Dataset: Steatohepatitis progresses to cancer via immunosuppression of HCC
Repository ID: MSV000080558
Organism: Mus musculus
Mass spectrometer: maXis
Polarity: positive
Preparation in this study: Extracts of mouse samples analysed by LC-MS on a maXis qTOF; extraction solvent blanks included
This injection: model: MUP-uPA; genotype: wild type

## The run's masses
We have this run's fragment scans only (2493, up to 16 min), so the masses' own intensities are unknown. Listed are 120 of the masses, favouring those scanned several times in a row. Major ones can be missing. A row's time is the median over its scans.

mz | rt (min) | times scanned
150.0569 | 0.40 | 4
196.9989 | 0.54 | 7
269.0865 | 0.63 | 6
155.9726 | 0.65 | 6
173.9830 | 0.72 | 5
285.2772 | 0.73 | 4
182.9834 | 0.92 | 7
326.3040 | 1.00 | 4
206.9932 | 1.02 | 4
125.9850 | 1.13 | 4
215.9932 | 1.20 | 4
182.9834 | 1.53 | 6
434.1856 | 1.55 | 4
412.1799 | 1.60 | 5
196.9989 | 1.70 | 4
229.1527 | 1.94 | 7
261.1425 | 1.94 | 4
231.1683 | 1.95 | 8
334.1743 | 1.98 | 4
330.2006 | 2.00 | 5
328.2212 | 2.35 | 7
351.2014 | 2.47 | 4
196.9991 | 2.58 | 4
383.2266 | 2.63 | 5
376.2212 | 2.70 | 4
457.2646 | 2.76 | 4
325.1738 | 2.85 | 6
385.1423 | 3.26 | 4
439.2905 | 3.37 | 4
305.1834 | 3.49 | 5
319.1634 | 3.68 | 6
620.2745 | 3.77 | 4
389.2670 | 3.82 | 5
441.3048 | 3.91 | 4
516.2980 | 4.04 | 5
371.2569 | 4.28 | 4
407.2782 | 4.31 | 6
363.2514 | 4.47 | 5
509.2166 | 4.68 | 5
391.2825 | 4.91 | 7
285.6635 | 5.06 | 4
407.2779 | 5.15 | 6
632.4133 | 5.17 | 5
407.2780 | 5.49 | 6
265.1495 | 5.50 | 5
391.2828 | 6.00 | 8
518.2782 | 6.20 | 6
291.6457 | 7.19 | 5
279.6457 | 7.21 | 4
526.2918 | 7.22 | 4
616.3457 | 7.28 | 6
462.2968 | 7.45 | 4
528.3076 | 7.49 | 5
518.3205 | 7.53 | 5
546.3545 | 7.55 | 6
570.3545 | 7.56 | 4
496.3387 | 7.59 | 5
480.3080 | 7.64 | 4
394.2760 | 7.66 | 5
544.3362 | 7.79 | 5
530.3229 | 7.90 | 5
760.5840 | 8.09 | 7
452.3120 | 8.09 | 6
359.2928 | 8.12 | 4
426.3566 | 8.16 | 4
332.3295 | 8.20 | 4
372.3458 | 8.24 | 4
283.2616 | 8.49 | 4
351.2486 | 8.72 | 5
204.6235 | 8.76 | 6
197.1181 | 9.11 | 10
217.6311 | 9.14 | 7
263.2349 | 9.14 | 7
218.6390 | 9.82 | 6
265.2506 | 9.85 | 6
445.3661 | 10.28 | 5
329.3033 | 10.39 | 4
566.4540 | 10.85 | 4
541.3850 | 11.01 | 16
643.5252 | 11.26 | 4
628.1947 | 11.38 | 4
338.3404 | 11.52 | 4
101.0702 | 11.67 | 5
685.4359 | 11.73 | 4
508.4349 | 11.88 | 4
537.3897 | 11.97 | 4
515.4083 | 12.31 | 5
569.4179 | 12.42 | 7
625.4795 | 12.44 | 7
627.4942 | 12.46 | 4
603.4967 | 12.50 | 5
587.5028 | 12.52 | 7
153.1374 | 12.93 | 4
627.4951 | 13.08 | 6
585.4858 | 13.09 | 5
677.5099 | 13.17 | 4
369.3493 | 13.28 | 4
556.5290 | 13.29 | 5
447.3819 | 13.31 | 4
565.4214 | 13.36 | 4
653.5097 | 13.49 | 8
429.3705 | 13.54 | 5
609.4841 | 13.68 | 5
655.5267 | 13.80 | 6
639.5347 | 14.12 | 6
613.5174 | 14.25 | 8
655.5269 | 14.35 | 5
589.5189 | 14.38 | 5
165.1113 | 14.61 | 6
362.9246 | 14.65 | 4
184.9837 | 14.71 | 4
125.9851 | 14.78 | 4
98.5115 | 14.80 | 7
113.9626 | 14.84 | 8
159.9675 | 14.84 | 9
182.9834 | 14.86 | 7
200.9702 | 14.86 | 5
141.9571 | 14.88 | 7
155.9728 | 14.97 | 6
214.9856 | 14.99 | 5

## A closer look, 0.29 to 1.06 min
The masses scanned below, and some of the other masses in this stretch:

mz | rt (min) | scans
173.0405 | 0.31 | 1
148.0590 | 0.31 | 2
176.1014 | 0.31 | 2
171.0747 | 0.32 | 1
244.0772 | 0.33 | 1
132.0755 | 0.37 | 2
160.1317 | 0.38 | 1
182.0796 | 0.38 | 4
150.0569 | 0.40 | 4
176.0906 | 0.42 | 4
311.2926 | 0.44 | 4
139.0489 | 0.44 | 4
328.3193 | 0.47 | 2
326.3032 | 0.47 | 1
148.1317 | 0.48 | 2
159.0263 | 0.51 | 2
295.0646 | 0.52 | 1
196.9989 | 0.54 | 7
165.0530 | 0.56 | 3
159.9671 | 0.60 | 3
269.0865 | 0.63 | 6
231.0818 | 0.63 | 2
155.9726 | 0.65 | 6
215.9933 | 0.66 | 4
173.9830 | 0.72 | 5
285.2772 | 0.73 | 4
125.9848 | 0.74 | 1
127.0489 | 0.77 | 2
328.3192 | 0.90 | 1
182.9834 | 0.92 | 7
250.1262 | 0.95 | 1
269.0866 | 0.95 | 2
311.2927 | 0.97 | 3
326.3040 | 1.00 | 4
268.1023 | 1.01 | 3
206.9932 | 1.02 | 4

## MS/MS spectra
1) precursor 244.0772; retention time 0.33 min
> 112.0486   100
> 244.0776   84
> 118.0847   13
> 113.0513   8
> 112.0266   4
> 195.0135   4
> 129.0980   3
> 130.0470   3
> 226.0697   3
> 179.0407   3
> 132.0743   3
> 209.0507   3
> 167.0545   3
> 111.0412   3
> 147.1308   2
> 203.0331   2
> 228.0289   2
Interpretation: C8H15NNaO6+; most likely C8H15NO6 as [M+Na]+. No structure assigned. A better scan would help confirm this.
Fragment ions: 244.0776 = C8H15NNaO6+ precursor | 118.0847 = C5H12NO2+
Structure candidates for C8H15NO6 [M+Na]+, most likely first: 0.17 N-Acetyl-D-Mannosamine, CC(=O)NC(C=O)C(O)C(O)C(O)CO | 0.09 N-acetylglucosamine, CC(=O)NC1C(O)OC(CO)C(O)C1O | 0.74 other

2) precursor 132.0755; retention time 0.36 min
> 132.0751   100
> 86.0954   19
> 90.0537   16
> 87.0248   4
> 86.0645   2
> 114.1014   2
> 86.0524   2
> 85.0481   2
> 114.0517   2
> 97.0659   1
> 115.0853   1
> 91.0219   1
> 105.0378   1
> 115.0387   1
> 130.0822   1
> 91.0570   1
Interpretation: Ion formula C4H10N3O2+; adduct and structure open.

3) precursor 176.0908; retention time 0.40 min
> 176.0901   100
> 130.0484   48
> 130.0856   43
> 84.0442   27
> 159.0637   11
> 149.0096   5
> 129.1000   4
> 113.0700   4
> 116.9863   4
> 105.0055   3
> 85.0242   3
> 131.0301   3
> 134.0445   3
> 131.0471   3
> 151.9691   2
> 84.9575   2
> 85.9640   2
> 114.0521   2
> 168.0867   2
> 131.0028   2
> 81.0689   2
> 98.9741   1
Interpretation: Likely Poly(gamma-ethyl L-glutamate), CCOC(=O)CCC(N)C(=O)O (C7H13NO4, [M+H]+).
Fragment ions: 176.0901 = C7H14NO4+ precursor | 159.0637 = C7H11O4+ | 134.0445 = C4H8NO4+ | 130.0856 = C6H12NO2+ | 130.0484 = C5H8NO3+ | 84.0442 = C4H6NO+
Structure candidates for C7H13NO4 [M+H]+, most likely first: 0.73 Poly(gamma-ethyl L-glutamate), CCOC(=O)CCC(N)C(=O)O | 0.27 other

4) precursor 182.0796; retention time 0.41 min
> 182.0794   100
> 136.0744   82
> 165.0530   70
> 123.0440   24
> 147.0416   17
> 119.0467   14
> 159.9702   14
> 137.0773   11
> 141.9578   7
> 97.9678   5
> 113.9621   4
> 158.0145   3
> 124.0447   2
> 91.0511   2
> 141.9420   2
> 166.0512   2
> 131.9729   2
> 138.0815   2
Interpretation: Likely Tyrosine, NC(Cc1ccc(O)cc1)C(=O)O (C9H11NO3, [M+H]+).
Fragment ions: 182.0794 = C9H12NO3+ precursor | 165.0530 = C9H9O3+ | 147.0416 = C9H7O2+ | 136.0744 = C8H10NO+ tyrosine immonium | 123.0440 = C7H7O2+ | 119.0467 = C8H7O+
Structure candidates for C9H11NO3 [M+H]+, most likely first: 0.88 Tyrosine, NC(Cc1ccc(O)cc1)C(=O)O | 0.12 other

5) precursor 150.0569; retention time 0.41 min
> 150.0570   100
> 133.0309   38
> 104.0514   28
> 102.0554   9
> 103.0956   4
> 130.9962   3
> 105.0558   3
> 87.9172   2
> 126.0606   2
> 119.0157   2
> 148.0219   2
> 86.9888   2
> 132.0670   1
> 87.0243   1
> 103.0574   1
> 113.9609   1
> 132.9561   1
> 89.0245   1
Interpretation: Likely Methionine, CSCCC(N)C(=O)O (C5H11NO2S, [M+H]+).
Fragment ions: 150.0570 = C5H12NO2S+ precursor | 133.0309 = C5H9O2S+ | 119.0157 = C4H7O2S+ | 104.0514 = C4H10NS+ | 102.0554 = C4H8NO2+
Structure candidates for C5H11NO2S [M+H]+, most likely first: 0.89 Methionine, CSCCC(N)C(=O)O | 0.11 other

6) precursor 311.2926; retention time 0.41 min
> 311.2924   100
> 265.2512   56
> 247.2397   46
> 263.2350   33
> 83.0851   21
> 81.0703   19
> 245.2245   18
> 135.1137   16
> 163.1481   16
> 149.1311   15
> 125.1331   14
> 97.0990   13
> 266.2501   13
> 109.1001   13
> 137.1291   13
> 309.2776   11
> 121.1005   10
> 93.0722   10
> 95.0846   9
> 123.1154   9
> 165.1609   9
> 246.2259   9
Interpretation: C20H39O2+; most likely C20H38O2 as [M+H]+. No structure assigned.
Fragment ions: 311.2924 = C20H39O2+ precursor | 265.2512 = C18H33O+ | 263.2350 = C18H31O+ | 247.2397 = C18H31+ | 245.2245 = C18H29+ | 165.1609 = C12H21+ | 163.1481 = C12H19+ | 149.1311 = C11H17+ | 125.1331 = C9H17+ | 123.1154 = C9H15+ | 121.1005 = C9H13+ | 109.1001 = C8H13+ | 97.0990 = C7H13+ | 95.0846 = C7H11+ | 83.0851 = C6H11+ | 81.0703 = C6H9+

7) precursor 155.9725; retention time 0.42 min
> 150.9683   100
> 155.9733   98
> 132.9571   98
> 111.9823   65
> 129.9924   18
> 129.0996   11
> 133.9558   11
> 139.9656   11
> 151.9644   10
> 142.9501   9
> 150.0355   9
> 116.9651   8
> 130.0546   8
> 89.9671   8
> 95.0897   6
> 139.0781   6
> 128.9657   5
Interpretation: Likely inorganic or metal-containing ion.

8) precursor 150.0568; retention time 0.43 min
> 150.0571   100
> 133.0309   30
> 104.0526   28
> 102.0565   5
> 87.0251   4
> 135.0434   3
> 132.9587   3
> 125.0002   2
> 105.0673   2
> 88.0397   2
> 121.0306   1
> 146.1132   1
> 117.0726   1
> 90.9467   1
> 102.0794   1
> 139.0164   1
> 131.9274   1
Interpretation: Likely Methionine, CSCCC(N)C(=O)O (C5H11NO2S, [M+H]+).
Fragment ions: 150.0571 = C5H12NO2S+ precursor | 133.0309 = C5H9O2S+ | 121.0306 = C4H9O2S+ | 104.0526 = C4H10NS+ | 88.0397 = C3H6NO2+ | 87.0251 = C4H7S+
Structure candidates for C5H11NO2S [M+H]+, most likely first: 0.88 Methionine, CSCCC(N)C(=O)O | 0.12 other

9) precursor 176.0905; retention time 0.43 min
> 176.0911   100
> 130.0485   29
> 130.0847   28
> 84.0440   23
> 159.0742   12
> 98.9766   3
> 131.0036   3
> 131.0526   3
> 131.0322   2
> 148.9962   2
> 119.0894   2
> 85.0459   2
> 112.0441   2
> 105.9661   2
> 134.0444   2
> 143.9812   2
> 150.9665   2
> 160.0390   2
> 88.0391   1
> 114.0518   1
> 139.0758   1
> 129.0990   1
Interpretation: [M+H]+ of C7H13NO4; best candidate, uncertain: Poly(gamma-ethyl L-glutamate), CCOC(=O)CCC(N)C(=O)O. A better scan would help confirm this.
Fragment ions: 176.0911 = C7H14NO4+ precursor | 134.0444 = C4H8NO4+ | 131.0322 = C5H7O4+ | 130.0847 = C6H12NO2+ | 130.0485 = C5H8NO3+ | 88.0391 = C3H6NO2+ | 84.0440 = C4H6NO+
Structure candidates for C7H13NO4 [M+H]+, most likely first: 0.54 Poly(gamma-ethyl L-glutamate), CCOC(=O)CCC(N)C(=O)O | 0.04 2-(ethylamino)pentanedioic acid, CCNC(CCC(=O)O)C(=O)O | 0.03 4-amino-5-ethoxy-5-oxopentanoic acid, CCOC(=O)C(N)CCC(=O)O | 0.39 other

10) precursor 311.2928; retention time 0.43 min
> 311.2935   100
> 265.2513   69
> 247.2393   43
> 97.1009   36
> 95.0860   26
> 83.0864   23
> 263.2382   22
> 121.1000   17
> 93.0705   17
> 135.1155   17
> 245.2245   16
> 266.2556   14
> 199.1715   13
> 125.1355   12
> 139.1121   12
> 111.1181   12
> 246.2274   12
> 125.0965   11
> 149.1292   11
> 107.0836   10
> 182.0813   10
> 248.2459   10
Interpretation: C20H39O2+; most likely C20H38O2 as [M+H]+. No structure assigned. Class: Fatty Acyls.
Fragment ions: 311.2935 = C20H39O2+ precursor | 265.2513 = C18H33O+ | 247.2393 = C18H31+ | 245.2245 = C18H29+ | 139.1121 = C9H15O+ | 135.1155 = C10H15+ | 125.0965 = C8H13O+ | 121.1000 = C9H13+ | 107.0836 = C8H11+ | 97.1009 = C7H13+ | 95.0860 = C7H11+ | 93.0705 = C7H9+ | 83.0864 = C6H11+

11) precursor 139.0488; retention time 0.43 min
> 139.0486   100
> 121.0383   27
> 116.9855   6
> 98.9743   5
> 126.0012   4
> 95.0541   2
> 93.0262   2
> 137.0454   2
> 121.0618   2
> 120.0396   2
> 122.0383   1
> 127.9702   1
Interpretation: C6H7N2O2+; most likely C6H6N2O2 as [M+H]+. No structure assigned. A better scan would help confirm this.
Fragment ions: 121.0383 = C6H5N2O+
Structure candidates for C6H6N2O2 [M+H]+, most likely first: 0.32 Urocanic acid, O=C(O)C=Cc1cnc[nH]1 | 0.68 other

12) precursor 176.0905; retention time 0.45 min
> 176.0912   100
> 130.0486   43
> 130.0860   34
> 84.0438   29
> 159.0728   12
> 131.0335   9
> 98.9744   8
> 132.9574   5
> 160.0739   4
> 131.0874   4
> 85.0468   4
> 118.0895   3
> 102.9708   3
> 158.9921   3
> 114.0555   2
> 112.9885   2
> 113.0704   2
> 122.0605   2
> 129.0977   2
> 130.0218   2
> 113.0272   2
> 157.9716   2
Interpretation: [M+H]+ of C7H13NO4; best candidate, uncertain: Poly(gamma-ethyl L-glutamate), CCOC(=O)CCC(N)C(=O)O. Class: Carboxylic acids and derivatives. A better scan would help confirm this.
Fragment ions: 176.0912 = C7H14NO4+ precursor | 131.0335 = C5H7O4+ | 130.0860 = C6H12NO2+ | 130.0486 = C5H8NO3+ | 122.0605 = C7H8NO+ | 114.0555 = C5H8NO2+ | 84.0438 = C4H6NO+
Structure candidates for C7H13NO4 [M+H]+, most likely first: 0.54 Poly(gamma-ethyl L-glutamate), CCOC(=O)CCC(N)C(=O)O | 0.04 2-(ethylamino)pentanedioic acid, CCNC(CCC(=O)O)C(=O)O | 0.03 4-amino-5-ethoxy-5-oxopentanoic acid, CCOC(=O)C(N)CCC(=O)O | 0.39 other

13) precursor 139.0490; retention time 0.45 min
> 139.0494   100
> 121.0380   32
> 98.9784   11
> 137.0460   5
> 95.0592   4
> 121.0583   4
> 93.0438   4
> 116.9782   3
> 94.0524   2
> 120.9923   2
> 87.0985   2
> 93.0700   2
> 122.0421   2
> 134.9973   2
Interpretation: C6H7N2O2+; most likely C6H6N2O2 as [M+H]+. No structure assigned. A better scan would help confirm this.
Fragment ions: 121.0380 = C6H5N2O+ | 95.0592 = C5H7N2+ | 93.0438 = C5H5N2+
Structure candidates for C6H6N2O2 [M+H]+, most likely first: 0.32 Urocanic acid, O=C(O)C=Cc1cnc[nH]1 | 0.68 other

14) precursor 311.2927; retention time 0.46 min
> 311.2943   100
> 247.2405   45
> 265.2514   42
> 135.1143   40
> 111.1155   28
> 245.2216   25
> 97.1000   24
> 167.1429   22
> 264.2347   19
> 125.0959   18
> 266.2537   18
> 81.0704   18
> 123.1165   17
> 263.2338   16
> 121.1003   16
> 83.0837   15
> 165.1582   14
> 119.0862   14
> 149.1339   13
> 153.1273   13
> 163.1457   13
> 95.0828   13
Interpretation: C20H39O2+; most likely C20H38O2 as [M+H]+. No structure assigned. Class: Fatty Acyls.
Fragment ions: 311.2943 = C20H39O2+ precursor | 265.2514 = C18H33O+ | 263.2338 = C18H31O+ | 247.2405 = C18H31+ | 245.2216 = C18H29+ | 167.1429 = C11H19O+ | 163.1457 = C12H19+ | 153.1273 = C10H17O+ | 135.1143 = C10H15+ | 125.0959 = C8H13O+ | 123.1165 = C9H15+ | 121.1003 = C9H13+ | 119.0862 = C9H11+ | 111.1155 = C8H15+ | 97.1000 = C7H13+ | 83.0837 = C6H11+ | 81.0704 = C6H9+

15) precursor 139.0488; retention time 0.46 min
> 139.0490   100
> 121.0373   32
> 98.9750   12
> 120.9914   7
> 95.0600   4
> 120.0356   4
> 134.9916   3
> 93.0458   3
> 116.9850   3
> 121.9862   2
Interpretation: C6H7N2O2+; most likely C6H6N2O2 as [M+H]+. No structure assigned.
Fragment ions: 139.0490 = C6H7N2O2+ precursor | 121.0373 = C6H5N2O+ | 95.0600 = C5H7N2+ | 93.0458 = C5H5N2+
Structure candidates for C6H6N2O2 [M+H]+, most likely first: 0.35 2-aminonicotinic acid, Nc1ncccc1C(=O)O | 0.08 Urocanic acid, O=C(O)C=Cc1cnc[nH]1 | 0.03 4-aminonicotinic acid, Nc1ccncc1C(=O)O | 0.54 other

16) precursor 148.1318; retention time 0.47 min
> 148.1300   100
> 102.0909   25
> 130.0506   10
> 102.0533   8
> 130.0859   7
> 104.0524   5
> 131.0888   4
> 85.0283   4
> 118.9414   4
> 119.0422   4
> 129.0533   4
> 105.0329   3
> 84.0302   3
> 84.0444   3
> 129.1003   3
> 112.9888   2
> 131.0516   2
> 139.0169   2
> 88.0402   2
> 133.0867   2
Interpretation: Losses from the precursor: C2H6O to 102.0909. No confident formula. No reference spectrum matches.

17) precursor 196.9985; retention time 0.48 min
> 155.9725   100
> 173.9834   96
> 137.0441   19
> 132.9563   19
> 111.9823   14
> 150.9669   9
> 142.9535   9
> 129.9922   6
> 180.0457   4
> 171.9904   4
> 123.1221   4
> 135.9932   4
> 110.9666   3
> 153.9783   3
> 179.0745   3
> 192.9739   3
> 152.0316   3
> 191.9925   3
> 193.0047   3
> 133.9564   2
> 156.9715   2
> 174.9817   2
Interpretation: Likely inorganic or metal-containing ion.

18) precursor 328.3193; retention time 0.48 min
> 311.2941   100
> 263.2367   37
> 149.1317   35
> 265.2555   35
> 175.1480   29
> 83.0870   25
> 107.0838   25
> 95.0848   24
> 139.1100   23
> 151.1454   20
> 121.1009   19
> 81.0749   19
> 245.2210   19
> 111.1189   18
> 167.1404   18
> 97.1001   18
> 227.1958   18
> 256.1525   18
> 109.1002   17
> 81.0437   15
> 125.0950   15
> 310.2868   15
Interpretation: Ion formula probably C20H42NO2+.
Fragment ions: 311.2941 = C20H39O2+ | 175.1480 = C13H19+ | 167.1404 = C11H19O+ | 151.1454 = C11H19+ | 149.1317 = C11H17+ | 139.1100 = C9H15O+ | 125.0950 = C8H13O+ | 121.1009 = C9H13+ | 109.1002 = C8H13+ | 107.0838 = C8H11+ | 97.1001 = C7H13+ | 95.0848 = C7H11+

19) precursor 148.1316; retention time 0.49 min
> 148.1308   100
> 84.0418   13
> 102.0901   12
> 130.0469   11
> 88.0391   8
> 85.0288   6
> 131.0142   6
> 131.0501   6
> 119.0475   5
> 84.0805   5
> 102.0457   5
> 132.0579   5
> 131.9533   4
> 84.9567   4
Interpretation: Ion formula probably C7H18NO2+. A better scan would help confirm this.

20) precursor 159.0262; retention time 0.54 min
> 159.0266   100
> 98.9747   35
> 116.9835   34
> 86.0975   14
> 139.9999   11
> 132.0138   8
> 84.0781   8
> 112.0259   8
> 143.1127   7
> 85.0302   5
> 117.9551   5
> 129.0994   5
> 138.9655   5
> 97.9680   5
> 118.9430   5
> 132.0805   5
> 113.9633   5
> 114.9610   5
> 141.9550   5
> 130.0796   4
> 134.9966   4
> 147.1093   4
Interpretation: Likely inorganic or metal-containing ion. A better scan would help confirm this.

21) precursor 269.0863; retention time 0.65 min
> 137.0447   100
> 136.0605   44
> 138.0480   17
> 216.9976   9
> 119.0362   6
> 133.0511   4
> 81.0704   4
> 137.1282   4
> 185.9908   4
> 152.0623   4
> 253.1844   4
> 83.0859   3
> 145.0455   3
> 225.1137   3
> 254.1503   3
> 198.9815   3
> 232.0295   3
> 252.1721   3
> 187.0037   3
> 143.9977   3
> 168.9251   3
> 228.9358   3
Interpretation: Likely Inosine, O=c1nc[nH]c2c1ncn2C1OC(CO)C(O)C1O (C10H12N4O5, [M+H]+). Class: Purine nucleosides.
Fragment ions: 137.0447 = C5H5N4O+ (*n1cnc2c(=O)nc[nH]c21) | 136.0605 = C4H10NO4+ | 81.0704 = C6H9+
Structure candidates for C10H12N4O5 [M+H]+, most likely first: 0.85 Inosine, O=c1nc[nH]c2c1ncn2C1OC(CO)C(O)C1O | 0.15 other

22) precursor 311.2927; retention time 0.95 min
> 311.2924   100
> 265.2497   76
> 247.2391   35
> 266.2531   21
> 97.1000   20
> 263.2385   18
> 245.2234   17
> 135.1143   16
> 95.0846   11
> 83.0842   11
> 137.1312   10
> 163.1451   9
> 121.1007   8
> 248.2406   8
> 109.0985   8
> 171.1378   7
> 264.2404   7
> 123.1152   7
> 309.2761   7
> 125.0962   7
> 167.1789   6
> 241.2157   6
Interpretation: Tentative: FA 18:1 ethyl ester (C20H38O2, [M+H]+).
Fragment ions: 311.2924 = C20H39O2+ precursor | 265.2497 = C18H33O+ | 247.2391 = C18H31+ | 171.1378 = C10H19O2+ | 167.1789 = C12H23+ | 163.1451 = C12H19+ | 137.1312 = C10H17+ | 135.1143 = C10H15+ | 125.0962 = C8H13O+ | 123.1152 = C9H15+ | 121.1007 = C9H13+ | 109.0985 = C8H13+ | 97.1000 = C7H13+ | 95.0846 = C7H11+ | 83.0842 = C6H11+

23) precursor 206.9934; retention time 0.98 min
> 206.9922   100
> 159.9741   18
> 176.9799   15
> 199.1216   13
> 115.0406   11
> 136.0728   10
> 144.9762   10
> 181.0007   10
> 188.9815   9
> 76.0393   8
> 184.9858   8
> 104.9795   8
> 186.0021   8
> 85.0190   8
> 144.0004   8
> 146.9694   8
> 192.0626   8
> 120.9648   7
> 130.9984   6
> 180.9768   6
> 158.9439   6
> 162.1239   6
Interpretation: Losses from the precursor: H2O to 188.9815. No confident formula. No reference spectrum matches.

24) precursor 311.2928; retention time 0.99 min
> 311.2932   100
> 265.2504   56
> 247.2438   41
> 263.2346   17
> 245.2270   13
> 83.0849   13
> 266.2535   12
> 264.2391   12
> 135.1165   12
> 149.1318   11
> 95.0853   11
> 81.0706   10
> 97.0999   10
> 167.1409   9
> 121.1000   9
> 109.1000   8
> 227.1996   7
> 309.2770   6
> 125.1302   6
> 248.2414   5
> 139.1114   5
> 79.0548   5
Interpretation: Ion formula C20H39O2+; adduct and structure open. Class: Fatty Acyls. May be an in-source fragment.
Fragment ions: 311.2932 = C20H39O2+ precursor | 265.2504 = C18H33O+ | 263.2346 = C18H31O+ | 245.2270 = C18H29+ | 227.1996 = C14H27O2+ | 167.1409 = C11H19O+ | 149.1318 = C11H17+ | 139.1114 = C9H15O+ | 135.1165 = C10H15+ | 125.1302 = C9H17+ | 121.1000 = C9H13+ | 109.1000 = C8H13+ | 97.0999 = C7H13+ | 95.0853 = C7H11+ | 83.0849 = C6H11+ | 81.0706 = C6H9+ | 79.0548 = C6H7+

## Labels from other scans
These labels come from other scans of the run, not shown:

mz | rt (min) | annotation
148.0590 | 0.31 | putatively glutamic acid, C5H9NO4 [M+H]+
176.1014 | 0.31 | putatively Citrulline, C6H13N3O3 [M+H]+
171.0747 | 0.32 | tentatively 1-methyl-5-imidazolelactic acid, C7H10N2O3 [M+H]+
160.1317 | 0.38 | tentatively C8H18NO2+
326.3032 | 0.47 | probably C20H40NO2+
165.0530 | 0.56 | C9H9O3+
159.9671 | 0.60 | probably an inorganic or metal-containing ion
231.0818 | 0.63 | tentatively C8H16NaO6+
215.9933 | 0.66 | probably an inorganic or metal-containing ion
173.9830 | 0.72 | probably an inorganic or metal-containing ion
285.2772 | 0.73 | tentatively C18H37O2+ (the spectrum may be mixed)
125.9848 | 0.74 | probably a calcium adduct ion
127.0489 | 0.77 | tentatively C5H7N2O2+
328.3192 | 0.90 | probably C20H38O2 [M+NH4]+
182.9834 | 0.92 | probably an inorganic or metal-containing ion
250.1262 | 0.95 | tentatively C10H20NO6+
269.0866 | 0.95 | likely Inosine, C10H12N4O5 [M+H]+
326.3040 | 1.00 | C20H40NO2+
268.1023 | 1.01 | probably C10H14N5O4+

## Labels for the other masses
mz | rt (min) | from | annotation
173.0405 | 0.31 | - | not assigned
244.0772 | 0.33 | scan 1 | probably C8H15NO6 [M+Na]+
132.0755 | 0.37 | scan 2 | probably C4H10N3O2+
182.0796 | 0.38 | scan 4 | likely Tyrosine, C9H11NO3 [M+H]+
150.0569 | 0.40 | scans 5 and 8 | likely Methionine, C5H11NO2S [M+H]+
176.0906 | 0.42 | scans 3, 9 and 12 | likely Poly(gamma-ethyl L-glutamate), C7H13NO4 [M+H]+
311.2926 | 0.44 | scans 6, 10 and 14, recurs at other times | probably C20H38O2 [M+H]+ (perhaps background, or a peak's tail)
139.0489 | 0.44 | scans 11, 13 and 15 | probably C6H6N2O2 [M+H]+
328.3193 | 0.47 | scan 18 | tentatively C20H42NO2+
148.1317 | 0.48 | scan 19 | tentatively C7H18NO2+
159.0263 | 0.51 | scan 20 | probably an inorganic or metal-containing ion
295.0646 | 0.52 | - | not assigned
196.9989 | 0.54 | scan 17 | probably an inorganic or metal-containing ion
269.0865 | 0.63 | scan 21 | likely Inosine, C10H12N4O5 [M+H]+
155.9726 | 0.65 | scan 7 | probably an inorganic or metal-containing ion
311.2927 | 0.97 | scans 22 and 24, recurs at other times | tentatively FA 18:1 ethyl ester or an isomer, C20H38O2 [M+H]+ (perhaps background, or a peak's tail)
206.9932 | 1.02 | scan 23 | not assigned